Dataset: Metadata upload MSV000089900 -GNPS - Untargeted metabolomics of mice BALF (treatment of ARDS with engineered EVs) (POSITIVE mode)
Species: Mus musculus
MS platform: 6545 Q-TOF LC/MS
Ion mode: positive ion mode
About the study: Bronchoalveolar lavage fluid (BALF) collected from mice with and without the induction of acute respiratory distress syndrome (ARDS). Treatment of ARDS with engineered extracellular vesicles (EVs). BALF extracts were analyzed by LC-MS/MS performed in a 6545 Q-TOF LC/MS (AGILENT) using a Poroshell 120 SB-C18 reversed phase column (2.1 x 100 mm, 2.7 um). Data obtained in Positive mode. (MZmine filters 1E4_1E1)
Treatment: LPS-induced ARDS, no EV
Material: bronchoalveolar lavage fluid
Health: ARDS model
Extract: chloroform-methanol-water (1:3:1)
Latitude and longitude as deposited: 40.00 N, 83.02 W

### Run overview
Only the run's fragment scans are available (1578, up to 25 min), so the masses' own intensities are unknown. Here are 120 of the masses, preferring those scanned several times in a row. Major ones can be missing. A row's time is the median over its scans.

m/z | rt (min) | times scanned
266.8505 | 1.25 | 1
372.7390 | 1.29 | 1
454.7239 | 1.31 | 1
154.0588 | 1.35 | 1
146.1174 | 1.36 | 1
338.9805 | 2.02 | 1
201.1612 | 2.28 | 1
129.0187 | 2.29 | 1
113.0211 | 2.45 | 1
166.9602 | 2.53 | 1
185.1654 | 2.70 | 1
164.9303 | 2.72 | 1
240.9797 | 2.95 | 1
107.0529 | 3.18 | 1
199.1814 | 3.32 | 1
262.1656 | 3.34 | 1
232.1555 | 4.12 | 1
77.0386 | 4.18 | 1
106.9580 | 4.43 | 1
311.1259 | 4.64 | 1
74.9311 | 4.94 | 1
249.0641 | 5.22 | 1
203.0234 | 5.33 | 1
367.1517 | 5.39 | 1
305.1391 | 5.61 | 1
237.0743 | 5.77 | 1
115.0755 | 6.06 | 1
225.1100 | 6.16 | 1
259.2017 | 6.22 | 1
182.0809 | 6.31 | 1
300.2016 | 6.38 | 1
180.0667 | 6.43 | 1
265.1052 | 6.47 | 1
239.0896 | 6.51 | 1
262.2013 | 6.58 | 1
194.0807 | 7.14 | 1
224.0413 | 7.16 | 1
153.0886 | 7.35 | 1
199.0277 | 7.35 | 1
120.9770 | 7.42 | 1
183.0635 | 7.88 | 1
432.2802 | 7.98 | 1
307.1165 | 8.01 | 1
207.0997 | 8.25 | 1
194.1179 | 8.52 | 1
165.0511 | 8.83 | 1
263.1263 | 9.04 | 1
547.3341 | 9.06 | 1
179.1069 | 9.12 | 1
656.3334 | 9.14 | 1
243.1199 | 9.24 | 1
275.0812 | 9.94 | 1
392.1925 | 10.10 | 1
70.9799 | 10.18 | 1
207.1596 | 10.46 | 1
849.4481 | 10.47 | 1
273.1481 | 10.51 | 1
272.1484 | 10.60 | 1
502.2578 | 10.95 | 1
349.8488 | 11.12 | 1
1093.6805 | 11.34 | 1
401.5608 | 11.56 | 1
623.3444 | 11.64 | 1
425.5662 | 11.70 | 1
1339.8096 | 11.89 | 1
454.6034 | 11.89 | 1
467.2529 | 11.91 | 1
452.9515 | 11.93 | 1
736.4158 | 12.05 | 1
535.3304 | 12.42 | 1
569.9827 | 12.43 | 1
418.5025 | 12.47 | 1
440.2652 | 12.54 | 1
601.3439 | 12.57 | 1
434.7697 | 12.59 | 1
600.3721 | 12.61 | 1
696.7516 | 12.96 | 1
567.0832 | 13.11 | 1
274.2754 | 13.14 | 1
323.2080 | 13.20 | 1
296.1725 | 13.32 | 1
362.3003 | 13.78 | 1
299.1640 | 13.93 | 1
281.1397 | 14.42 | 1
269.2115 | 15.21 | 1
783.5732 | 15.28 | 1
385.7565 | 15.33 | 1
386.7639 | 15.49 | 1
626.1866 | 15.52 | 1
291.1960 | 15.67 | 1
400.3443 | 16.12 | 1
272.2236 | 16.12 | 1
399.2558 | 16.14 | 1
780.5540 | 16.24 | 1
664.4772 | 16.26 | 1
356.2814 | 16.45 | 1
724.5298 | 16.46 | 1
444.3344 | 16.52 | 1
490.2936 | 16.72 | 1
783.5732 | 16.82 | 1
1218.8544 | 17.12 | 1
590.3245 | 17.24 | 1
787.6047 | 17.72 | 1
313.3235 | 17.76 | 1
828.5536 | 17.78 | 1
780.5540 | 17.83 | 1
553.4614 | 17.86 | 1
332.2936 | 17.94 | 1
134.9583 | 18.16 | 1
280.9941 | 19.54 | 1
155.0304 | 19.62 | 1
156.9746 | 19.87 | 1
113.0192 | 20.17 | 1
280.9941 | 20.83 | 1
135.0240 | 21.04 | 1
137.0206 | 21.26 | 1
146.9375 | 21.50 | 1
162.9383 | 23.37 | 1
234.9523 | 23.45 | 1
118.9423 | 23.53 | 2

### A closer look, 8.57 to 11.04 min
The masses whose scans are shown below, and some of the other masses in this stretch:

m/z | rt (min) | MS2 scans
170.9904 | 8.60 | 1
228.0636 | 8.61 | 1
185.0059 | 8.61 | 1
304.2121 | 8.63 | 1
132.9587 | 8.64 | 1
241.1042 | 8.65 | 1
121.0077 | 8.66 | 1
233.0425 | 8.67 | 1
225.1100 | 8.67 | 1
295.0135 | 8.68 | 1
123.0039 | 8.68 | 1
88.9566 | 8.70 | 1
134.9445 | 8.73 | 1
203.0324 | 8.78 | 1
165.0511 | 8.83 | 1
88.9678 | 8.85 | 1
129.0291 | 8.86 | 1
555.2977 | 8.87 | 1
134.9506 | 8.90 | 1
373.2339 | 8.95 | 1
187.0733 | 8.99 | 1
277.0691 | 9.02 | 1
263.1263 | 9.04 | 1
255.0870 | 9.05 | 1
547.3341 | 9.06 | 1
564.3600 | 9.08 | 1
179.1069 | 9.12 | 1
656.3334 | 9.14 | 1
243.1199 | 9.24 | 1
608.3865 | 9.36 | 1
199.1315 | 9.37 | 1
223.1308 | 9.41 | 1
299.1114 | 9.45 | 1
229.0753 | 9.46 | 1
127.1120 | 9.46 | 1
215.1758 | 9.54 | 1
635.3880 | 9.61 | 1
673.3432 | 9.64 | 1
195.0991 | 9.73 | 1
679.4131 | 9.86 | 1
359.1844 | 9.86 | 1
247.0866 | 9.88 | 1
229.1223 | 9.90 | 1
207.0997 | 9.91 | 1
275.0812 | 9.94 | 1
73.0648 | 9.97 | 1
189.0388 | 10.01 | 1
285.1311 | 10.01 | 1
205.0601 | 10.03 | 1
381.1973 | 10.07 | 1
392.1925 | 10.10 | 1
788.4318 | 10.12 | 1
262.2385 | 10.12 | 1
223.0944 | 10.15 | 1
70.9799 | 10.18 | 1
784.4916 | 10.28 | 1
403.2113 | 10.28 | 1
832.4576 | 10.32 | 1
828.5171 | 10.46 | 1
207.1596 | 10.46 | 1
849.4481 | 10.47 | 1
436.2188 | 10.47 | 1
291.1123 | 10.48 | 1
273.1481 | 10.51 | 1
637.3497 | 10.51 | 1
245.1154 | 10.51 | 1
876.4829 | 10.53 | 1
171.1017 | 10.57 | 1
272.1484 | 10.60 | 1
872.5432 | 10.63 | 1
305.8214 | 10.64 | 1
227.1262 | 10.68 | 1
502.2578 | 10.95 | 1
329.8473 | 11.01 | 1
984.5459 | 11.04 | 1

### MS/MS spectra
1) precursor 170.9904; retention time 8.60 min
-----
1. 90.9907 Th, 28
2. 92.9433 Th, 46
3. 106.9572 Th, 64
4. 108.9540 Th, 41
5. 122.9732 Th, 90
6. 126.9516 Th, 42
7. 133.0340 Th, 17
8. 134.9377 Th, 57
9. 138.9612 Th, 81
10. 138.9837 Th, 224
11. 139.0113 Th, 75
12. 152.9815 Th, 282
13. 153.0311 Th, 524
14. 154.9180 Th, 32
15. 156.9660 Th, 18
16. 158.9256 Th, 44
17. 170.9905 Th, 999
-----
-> Likely calcium adduct ion: CaC4H7N2OS+.

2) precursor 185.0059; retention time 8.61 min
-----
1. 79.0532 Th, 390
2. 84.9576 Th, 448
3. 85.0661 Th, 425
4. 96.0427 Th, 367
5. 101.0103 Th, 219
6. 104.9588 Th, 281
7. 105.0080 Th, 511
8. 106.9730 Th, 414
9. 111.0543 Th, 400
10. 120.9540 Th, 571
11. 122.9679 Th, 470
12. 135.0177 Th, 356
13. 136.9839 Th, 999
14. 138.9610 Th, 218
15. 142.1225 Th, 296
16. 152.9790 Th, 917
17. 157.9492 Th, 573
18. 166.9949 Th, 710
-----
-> Likely inorganic or metal-containing ion. A better scan would help confirm this.

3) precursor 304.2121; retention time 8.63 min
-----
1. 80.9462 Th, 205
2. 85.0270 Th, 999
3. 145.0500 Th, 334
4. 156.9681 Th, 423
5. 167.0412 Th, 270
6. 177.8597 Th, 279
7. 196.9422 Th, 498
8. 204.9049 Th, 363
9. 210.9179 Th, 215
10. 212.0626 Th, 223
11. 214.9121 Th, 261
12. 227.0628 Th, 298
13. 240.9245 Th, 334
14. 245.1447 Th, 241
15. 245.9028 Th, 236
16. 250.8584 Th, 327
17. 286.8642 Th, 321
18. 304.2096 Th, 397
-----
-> Ion formula probably C15H30NO5+. A better scan would help confirm this. Some main peaks are unassigned, so the spectrum may be mixed.

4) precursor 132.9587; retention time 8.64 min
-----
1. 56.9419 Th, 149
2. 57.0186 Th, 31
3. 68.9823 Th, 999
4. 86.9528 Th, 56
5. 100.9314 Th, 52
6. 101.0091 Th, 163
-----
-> Likely inorganic or metal-containing ion.

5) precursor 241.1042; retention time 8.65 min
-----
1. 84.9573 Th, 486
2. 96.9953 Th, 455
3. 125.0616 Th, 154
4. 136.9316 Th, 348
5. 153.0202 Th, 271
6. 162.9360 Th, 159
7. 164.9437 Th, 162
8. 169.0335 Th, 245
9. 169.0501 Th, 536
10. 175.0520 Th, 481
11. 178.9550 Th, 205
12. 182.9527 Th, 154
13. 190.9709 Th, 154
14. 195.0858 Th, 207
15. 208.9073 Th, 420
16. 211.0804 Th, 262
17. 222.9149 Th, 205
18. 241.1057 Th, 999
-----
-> No formula scored well. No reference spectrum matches.

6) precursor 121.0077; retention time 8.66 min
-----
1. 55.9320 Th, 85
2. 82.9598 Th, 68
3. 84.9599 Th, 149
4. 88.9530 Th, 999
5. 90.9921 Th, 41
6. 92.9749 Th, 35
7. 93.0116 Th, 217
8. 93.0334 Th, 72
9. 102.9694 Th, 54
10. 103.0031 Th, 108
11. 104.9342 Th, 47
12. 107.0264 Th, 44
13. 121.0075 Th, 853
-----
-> Likely inorganic or metal-containing ion.

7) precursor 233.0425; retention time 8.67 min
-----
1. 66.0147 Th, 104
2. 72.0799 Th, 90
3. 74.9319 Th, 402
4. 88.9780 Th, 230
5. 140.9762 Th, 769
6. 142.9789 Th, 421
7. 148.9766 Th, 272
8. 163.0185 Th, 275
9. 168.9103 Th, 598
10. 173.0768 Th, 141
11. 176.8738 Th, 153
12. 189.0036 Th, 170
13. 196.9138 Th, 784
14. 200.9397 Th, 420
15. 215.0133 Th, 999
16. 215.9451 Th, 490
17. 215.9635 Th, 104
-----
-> Ion formula C10H10NaO5+; adduct and structure open. This ion alone may not settle the call. Some main peaks are unassigned, so the spectrum may be mixed.

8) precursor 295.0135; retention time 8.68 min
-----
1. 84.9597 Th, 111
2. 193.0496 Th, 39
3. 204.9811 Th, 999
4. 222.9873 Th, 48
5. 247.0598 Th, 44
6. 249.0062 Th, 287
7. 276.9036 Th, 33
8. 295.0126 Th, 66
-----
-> Likely inorganic or metal-containing ion.

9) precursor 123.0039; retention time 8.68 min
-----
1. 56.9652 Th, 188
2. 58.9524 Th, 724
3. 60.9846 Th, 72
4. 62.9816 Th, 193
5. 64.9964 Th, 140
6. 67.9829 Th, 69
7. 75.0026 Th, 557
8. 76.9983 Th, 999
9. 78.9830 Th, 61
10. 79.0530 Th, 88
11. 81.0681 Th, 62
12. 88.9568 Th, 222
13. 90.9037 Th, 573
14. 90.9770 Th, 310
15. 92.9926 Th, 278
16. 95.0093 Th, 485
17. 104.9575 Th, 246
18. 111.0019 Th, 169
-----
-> Likely inorganic or metal-containing ion. A better scan would help confirm this.

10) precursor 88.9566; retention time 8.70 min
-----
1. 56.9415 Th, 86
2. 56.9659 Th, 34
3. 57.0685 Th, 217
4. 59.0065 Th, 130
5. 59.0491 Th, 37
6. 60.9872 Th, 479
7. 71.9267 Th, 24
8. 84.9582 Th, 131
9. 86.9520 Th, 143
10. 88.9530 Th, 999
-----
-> Likely inorganic or metal-containing ion.

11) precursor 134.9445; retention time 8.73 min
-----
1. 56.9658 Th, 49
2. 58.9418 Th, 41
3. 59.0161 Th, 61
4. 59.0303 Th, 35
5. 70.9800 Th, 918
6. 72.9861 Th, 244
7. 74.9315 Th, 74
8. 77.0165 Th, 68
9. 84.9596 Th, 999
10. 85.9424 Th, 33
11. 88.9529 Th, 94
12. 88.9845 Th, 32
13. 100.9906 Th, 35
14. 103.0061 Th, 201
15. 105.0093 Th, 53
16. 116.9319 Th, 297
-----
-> Likely inorganic or metal-containing ion.

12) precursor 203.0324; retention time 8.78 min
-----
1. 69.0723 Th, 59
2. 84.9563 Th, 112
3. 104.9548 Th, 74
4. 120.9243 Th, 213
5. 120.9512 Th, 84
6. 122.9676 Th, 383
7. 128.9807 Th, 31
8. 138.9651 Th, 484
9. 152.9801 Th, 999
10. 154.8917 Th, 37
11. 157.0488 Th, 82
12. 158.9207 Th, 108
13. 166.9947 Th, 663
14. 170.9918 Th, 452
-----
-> Likely inorganic or metal-containing ion.

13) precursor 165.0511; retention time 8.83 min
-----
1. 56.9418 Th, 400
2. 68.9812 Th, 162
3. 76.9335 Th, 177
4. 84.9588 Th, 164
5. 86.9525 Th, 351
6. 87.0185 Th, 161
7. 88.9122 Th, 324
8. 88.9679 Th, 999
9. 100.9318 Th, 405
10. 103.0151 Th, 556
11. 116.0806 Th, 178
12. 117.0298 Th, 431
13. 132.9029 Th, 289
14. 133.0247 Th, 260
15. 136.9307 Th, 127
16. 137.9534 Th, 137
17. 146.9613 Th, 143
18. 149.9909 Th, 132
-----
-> Neutral losses: CH4O to 133.0247. No formula scored well. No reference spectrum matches.

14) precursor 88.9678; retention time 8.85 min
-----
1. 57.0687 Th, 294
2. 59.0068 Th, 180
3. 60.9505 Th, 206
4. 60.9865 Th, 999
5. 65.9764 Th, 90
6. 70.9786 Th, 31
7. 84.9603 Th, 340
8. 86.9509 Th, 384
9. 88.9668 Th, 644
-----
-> Likely inorganic or metal-containing ion.

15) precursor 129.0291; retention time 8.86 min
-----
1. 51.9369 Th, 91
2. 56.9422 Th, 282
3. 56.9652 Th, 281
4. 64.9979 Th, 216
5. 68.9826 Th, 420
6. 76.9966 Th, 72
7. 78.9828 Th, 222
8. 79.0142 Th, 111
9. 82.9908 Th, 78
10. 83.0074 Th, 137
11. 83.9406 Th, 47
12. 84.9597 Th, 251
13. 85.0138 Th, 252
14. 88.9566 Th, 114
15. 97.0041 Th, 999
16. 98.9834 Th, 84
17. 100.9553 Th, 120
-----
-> Likely inorganic or metal-containing ion. A better scan would help confirm this.

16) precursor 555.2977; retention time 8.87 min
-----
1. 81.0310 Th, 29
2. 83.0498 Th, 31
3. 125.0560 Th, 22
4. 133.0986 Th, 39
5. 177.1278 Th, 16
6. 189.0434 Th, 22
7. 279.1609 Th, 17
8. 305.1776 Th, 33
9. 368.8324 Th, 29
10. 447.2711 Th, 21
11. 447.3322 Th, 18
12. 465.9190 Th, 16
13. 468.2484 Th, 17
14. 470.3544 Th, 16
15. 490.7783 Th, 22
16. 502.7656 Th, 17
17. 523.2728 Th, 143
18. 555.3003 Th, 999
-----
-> Ion formula probably C23H48NaO13+. This ion alone may not settle the call.
Annotated peaks: 81.0310: C3H6NaO+ | 83.0498: C5H7O+ | 125.0560: C5H10NaO2+ | 177.1278: C12H17O+ | 279.1609: C16H23O4+ | 305.1776: C18H25O4+ | 523.2728: C22H44NaO12+ (CH4O lost) | 555.3003: C23H48NaO13+ precursor

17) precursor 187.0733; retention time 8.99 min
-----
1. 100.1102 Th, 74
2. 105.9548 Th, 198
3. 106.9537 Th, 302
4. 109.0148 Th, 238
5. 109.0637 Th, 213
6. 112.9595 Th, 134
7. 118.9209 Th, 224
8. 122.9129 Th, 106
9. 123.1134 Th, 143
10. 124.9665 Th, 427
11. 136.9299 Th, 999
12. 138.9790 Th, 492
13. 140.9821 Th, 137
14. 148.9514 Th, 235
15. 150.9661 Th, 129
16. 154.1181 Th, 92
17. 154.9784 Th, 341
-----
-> Ion formula probably C10H12NaO2+. This ion alone may not settle the call. Some main peaks are unassigned, so the spectrum may be mixed.

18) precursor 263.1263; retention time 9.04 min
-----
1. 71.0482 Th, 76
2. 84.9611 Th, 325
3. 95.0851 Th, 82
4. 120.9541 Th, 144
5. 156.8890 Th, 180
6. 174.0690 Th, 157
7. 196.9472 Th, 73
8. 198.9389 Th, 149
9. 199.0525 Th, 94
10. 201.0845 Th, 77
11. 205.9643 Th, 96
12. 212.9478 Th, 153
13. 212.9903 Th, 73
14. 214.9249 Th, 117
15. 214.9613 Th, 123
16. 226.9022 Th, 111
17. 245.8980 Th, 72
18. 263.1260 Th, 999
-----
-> No formula scored well. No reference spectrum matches.

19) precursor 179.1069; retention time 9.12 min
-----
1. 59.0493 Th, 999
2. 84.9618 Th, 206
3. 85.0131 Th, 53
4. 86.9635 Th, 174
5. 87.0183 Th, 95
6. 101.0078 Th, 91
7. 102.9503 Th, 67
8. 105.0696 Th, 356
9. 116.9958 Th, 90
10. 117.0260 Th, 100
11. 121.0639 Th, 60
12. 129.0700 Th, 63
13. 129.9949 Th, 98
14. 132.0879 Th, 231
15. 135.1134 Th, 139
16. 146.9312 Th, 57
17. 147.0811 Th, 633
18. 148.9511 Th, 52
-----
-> Ion C11H15O2+, likely [M+H]+ of C11H14O2; structure open.
Structure candidates for C11H14O2 [M+H]+, most likely first: Methyl 4-phenylbutanoate, COC(=O)CCCc1ccccc1 (0.28) | not listed (0.72)
Annotated peaks: 59.0493: C3H7O+ | 105.0696: C8H9+ (C3H6O2 lost) | 121.0639: C8H9O+ (C3H6O lost) | 129.0700: C10H9+ | 147.0811: C10H11O+ (CH4O lost)

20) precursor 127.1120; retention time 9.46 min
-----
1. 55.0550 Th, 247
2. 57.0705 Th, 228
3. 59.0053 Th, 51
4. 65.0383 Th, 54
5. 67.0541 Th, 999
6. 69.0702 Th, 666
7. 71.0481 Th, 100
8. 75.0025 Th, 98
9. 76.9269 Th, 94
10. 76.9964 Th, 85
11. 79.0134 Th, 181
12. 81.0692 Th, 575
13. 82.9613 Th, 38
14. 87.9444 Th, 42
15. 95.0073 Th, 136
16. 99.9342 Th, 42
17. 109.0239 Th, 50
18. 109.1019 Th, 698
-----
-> Ion C8H15O+, likely [M+H]+ of C8H14O; structure open. Likely class: Organooxygen compounds.
Structure candidates for C8H14O [M+H]+, most likely first: sulcatone, CC(=O)CCC=C(C)C (0.22) | 5-Octen-2-one, CCC=CCCC(C)=O (0.07) | 3,3-dimethylcyclohexan-1-one, CC1(C)CCCC(=O)C1 (0.04) | 5-Methyl-5-hepten-2-one, CC=C(C)CCC(C)=O (0.03) | not listed (0.64)
Annotated peaks: 55.0550: C4H7+ (C4H8O lost) | 57.0705: C4H9+ (C4H6O lost) | 65.0383: C5H5+ | 67.0541: C5H7+ (C3H8O lost) | 69.0702: C5H9+ (C3H6O lost) | 71.0481: C4H7O+ (C4H8 lost) | 81.0692: C6H9+ (C2H6O lost) | 109.1019: C8H13+ (H2O lost)

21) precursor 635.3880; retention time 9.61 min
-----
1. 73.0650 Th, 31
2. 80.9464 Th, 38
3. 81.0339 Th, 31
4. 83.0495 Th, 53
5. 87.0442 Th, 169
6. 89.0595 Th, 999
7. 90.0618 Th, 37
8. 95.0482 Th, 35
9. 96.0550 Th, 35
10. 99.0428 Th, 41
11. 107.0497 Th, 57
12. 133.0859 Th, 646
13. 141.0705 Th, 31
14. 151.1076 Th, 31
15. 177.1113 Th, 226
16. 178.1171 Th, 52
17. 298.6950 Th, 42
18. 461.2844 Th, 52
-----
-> Likely HO-PEG14-OH, OCCOCCOCCOCCOCCOCCOCCOCCOCCOCCOCCOCCOCCOCCO (C28H58O15, [M+H]+). Likely class: Organooxygen compounds.
Structure candidates for C28H58O15 [M+H]+, most likely first: HO-PEG14-OH, OCCOCCOCCOCCOCCOCCOCCOCCOCCOCCOCCOCCOCCOCCO (0.79) | not listed (0.21)
Annotated peaks: 83.0495: C5H7O+ | 87.0442: C4H7O2+ | 89.0595: C4H9O2+ (piece *CCOCCO) | 99.0428: C5H7O2+ | 107.0497: C7H7O+ | 133.0859: C6H13O3+ (piece *CCOCCOCCO) | 177.1113: C8H17O4+ (piece *CCOCCOCCOCCO)

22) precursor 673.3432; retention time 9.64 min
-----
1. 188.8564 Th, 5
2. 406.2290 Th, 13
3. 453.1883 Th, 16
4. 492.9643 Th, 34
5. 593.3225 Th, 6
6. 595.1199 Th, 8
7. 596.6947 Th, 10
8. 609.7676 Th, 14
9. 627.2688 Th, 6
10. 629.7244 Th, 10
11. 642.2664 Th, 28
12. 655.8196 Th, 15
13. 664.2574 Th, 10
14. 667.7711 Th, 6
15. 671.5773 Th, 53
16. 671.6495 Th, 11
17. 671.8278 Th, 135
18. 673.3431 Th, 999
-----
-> Appears at about the same time as scan 21, and together they fit one molecule, C28H58O15, as [M+H]+ there and [M+K]+ here. That would make the ion C28H58KO15+.

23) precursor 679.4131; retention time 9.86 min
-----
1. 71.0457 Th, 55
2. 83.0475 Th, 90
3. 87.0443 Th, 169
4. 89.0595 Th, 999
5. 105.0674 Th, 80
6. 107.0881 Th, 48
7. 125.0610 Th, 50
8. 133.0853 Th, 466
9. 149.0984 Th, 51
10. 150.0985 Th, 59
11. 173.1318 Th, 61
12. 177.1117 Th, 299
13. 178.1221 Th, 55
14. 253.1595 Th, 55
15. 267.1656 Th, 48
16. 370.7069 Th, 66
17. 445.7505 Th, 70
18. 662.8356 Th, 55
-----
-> HO-PEG15-OH, OCCOCCOCCOCCOCCOCCOCCOCCOCCOCCOCCOCCOCCOCCOCCO; C30H62O16, [M+H]+. No standard was run.
Structure candidates for C30H62O16 [M+H]+, most likely first: HO-PEG15-OH, OCCOCCOCCOCCOCCOCCOCCOCCOCCOCCOCCOCCOCCOCCOCCO (0.95) | not listed (0.05)
Annotated peaks: 83.0475: C5H7O+ | 87.0443: C4H7O2+ | 89.0595: C4H9O2+ (piece *CCOCCO) | 125.0610: C7H9O2+ | 133.0853: C6H13O3+ (piece *CCOCCOCCO) | 173.1318: C13H17+ | 177.1117: C8H17O4+ (piece *CCOCCOCCOCCO) | 253.1595: C18H21O+

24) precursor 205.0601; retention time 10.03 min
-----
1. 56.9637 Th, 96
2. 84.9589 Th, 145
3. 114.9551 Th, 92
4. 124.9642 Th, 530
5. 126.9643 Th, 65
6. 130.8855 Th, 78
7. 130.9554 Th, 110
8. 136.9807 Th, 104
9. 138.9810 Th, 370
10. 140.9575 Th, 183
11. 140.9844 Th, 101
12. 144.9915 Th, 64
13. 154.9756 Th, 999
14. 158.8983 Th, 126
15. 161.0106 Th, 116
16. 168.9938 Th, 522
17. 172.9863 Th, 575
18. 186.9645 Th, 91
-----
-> Likely metal adduct ion.

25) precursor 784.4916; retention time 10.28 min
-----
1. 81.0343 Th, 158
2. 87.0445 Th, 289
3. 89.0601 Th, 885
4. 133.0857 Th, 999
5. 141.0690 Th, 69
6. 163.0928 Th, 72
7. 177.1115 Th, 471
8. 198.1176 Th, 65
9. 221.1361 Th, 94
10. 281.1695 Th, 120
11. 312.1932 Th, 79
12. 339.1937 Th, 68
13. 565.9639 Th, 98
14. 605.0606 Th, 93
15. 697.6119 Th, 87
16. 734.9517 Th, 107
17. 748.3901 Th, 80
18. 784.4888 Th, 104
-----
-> HO-PEG17-OH, OCCOCCOCCOCCOCCOCCOCCOCCOCCOCCOCCOCCOCCOCCOCCOCCOCCO; C34H70O18, [M+NH4]+. No standard was run. Likely class: Organooxygen compounds.
Structure candidates for C34H70O18 [M+NH4]+, most likely first: HO-PEG17-OH, OCCOCCOCCOCCOCCOCCOCCOCCOCCOCCOCCOCCOCCOCCOCCOCCOCCO (1.00) | not listed (0.00)
Annotated peaks: 81.0343: C5H5O+ | 87.0445: C4H7O2+ | 89.0601: C4H9O2+ (piece *CCOCCO) | 133.0857: C6H13O3+ (piece *CCOCCOCCO) | 141.0690: C11H9+ | 177.1115: C8H17O4+ (piece *CCOCCOCCOCCO) | 221.1361: C10H21O5+ (piece *CCOCCOCCOCCOCCO) | 339.1937: C22H27O3+ | 784.4888: C34H74NO18+ precursor

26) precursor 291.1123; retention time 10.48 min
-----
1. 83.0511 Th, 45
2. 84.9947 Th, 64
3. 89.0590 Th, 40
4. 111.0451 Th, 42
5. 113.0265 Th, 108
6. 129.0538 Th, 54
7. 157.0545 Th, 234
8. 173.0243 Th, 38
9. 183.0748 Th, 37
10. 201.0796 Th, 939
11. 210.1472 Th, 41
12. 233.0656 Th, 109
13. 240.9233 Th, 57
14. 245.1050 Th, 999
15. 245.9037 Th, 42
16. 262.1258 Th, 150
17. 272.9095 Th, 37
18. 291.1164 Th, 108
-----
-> Neutral losses: CH2O2 to 245.1050. Formula candidates: C10H19N4O4S+ 0.11. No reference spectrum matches.

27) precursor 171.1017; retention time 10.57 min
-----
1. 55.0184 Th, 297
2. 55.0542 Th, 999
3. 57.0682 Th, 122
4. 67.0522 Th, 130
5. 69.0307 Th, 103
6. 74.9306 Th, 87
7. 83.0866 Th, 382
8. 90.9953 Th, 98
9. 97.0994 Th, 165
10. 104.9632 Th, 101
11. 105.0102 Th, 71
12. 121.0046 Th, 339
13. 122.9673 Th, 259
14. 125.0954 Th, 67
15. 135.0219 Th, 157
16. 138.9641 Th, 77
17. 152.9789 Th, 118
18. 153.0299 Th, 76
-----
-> Ion formula C9H15O3+; adduct and structure open.
Structure candidates for C9H14O3 [M+H]+, most likely first: 3,3,4,4-tetramethyloxane-2,6-dione, CC1(C)CC(=O)OC(=O)C1(C)C (0.05) | 3-methyl-3-propyloxane-2,6-dione, CCCC1(C)CCC(=O)OC1=O (0.05) | 3-(2-methylpropyl)oxane-2,6-dione, CC(C)CC1CCC(=O)OC1=O (0.05) | 3-butyloxane-2,6-dione, CCCCC1CCC(=O)OC1=O (0.03) | 3,3-diethyloxane-2,6-dione, CCC1(CC)CCC(=O)OC1=O (0.03) | not listed (0.79)
Annotated peaks: 55.0184: C3H3O+ | 55.0542: C4H7+ | 57.0682: C4H9+ | 83.0866: C6H11+ (C3H4O3 lost) | 97.0994: C7H13+ (C2H2O3 lost) | 125.0954: C8H13O+ (CH2O2 lost)

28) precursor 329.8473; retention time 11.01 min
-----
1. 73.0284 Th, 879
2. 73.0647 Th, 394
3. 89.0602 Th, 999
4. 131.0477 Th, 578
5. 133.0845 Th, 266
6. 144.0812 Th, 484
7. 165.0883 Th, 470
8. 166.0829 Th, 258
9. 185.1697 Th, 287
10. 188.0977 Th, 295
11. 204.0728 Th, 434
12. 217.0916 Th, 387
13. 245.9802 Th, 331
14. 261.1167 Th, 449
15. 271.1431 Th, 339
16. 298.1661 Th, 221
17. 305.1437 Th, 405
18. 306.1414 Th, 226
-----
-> No formula scored well. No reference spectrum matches.

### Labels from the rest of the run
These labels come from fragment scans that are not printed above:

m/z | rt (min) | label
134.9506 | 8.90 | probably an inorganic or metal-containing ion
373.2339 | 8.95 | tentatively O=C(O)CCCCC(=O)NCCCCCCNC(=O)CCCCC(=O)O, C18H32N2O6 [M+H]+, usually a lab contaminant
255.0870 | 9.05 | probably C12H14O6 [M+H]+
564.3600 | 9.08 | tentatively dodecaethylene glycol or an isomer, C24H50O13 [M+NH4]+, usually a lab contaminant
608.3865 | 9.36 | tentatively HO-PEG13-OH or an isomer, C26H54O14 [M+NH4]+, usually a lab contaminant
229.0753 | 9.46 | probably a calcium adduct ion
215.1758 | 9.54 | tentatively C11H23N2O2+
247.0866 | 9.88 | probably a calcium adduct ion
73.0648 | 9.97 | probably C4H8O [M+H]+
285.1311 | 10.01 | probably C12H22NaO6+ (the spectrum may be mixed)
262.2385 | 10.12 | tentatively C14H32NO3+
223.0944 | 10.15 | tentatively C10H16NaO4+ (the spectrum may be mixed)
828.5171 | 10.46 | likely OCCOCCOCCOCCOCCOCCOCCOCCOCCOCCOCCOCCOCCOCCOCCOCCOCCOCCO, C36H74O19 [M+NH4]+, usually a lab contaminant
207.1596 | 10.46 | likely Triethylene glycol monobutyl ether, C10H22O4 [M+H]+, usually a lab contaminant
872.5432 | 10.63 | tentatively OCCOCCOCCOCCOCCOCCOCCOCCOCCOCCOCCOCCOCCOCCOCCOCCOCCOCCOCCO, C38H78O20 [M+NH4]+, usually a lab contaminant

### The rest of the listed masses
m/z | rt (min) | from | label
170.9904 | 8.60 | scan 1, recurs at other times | probably a calcium adduct ion (perhaps background, or a peak's tail)
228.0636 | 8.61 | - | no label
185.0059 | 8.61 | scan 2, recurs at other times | probably an inorganic or metal-containing ion (perhaps background, or a peak's tail)
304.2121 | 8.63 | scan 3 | tentatively C15H30NO5+ (the spectrum may be mixed)
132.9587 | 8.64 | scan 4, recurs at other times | probably an inorganic or metal-containing ion (perhaps background, or a peak's tail)
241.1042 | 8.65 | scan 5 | no label
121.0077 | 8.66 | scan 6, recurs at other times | probably an inorganic or metal-containing ion (perhaps background, or a peak's tail)
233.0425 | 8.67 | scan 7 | probably C10H10NaO5+ (the spectrum may be mixed)
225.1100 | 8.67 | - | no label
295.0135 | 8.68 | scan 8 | probably an inorganic or metal-containing ion
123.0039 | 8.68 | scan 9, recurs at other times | probably an inorganic or metal-containing ion (perhaps background, or a peak's tail)
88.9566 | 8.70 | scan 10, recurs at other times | probably an inorganic or metal-containing ion (perhaps background, or a peak's tail)
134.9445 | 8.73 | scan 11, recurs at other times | probably an inorganic or metal-containing ion (perhaps background, or a peak's tail)
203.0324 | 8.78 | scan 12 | probably an inorganic or metal-containing ion
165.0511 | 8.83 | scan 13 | no label
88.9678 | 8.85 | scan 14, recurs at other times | probably an inorganic or metal-containing ion (perhaps background, or a peak's tail)
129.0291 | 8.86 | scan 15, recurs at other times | probably an inorganic or metal-containing ion (perhaps background, or a peak's tail)
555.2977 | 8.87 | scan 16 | tentatively C23H48NaO13+
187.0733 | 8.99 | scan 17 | tentatively C10H12NaO2+ (the spectrum may be mixed)
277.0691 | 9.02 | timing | probably [M+Na]+ of the molecule that gives 255.0870 (C12H14O6)
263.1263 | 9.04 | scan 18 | no label
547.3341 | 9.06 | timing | probably [M+H]+ of the molecule that gives 564.3600 (tentatively dodecaethylene glycol or an isomer), usually a lab contaminant
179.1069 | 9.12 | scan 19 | probably C11H14O2 [M+H]+
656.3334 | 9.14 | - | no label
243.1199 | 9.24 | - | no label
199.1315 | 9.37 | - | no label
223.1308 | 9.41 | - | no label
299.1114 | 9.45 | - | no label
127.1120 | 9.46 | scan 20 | probably C8H14O [M+H]+
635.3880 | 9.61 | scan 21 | likely HO-PEG14-OH, C28H58O15 [M+H]+, usually a lab contaminant
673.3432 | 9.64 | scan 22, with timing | probably [M+K]+ of the molecule that gives 635.3880 (likely HO-PEG14-OH), usually a lab contaminant
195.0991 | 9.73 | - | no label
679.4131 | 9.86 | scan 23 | HO-PEG15-OH, C30H62O16 [M+H]+, usually a lab contaminant
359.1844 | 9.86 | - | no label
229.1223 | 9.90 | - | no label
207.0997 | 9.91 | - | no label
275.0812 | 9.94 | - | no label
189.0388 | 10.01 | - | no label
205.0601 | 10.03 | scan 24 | probably a metal adduct ion
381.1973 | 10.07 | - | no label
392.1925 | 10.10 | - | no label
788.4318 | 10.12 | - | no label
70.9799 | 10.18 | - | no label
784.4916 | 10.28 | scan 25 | HO-PEG17-OH, C34H70O18 [M+NH4]+, usually a lab contaminant
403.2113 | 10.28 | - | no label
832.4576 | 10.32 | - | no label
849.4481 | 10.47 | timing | probably [M+K]+ of the molecule that gives 828.5171 (C36H74O19), usually a lab contaminant
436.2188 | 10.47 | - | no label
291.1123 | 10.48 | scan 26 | no label
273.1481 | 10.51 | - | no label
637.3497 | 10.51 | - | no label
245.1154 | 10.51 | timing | probably [M+K]+ of the molecule that gives 207.1596 (likely Triethylene glycol monobutyl ether), usually a lab contaminant
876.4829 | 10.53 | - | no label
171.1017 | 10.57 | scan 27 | C9H15O3+
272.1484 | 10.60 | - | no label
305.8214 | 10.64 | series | likely an ethoxylated polymer, in a series 44.026 Da apart in neutral mass
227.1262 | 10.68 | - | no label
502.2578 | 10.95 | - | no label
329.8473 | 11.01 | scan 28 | no label
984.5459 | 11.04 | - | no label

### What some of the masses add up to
- At 9.05 min, 2 masses probably come from one molecule, C12H14O6: 255.0870 [M+H]+ and 277.0691 [M+Na]+.
- At 9.08 min, 2 masses probably come from one molecule, tentatively dodecaethylene glycol or an isomer (C24H50O13), usually a lab contaminant: 564.3600 [M+NH4]+ and 547.3341 [M+H]+.
- At 9.61 min, 2 masses probably come from one molecule, likely HO-PEG14-OH (C28H58O15), usually a lab contaminant: 635.3880 [M+H]+ and 673.3432 [M+K]+.
- At 10.46 min, 2 masses probably come from one molecule, likely OCCOCCOCCOCCOCCOCCOCCOCCOCCOCCOCCOCCOCCOCCOCCOCCOCCOCCO (C36H74O19), usually a lab contaminant: 828.5171 [M+NH4]+ and 849.4481 [M+K]+.
- At 10.46 min, 2 masses probably come from one molecule, likely Triethylene glycol monobutyl ether (C10H22O4), usually a lab contaminant: 207.1596 [M+H]+ and 245.1154 [M+K]+.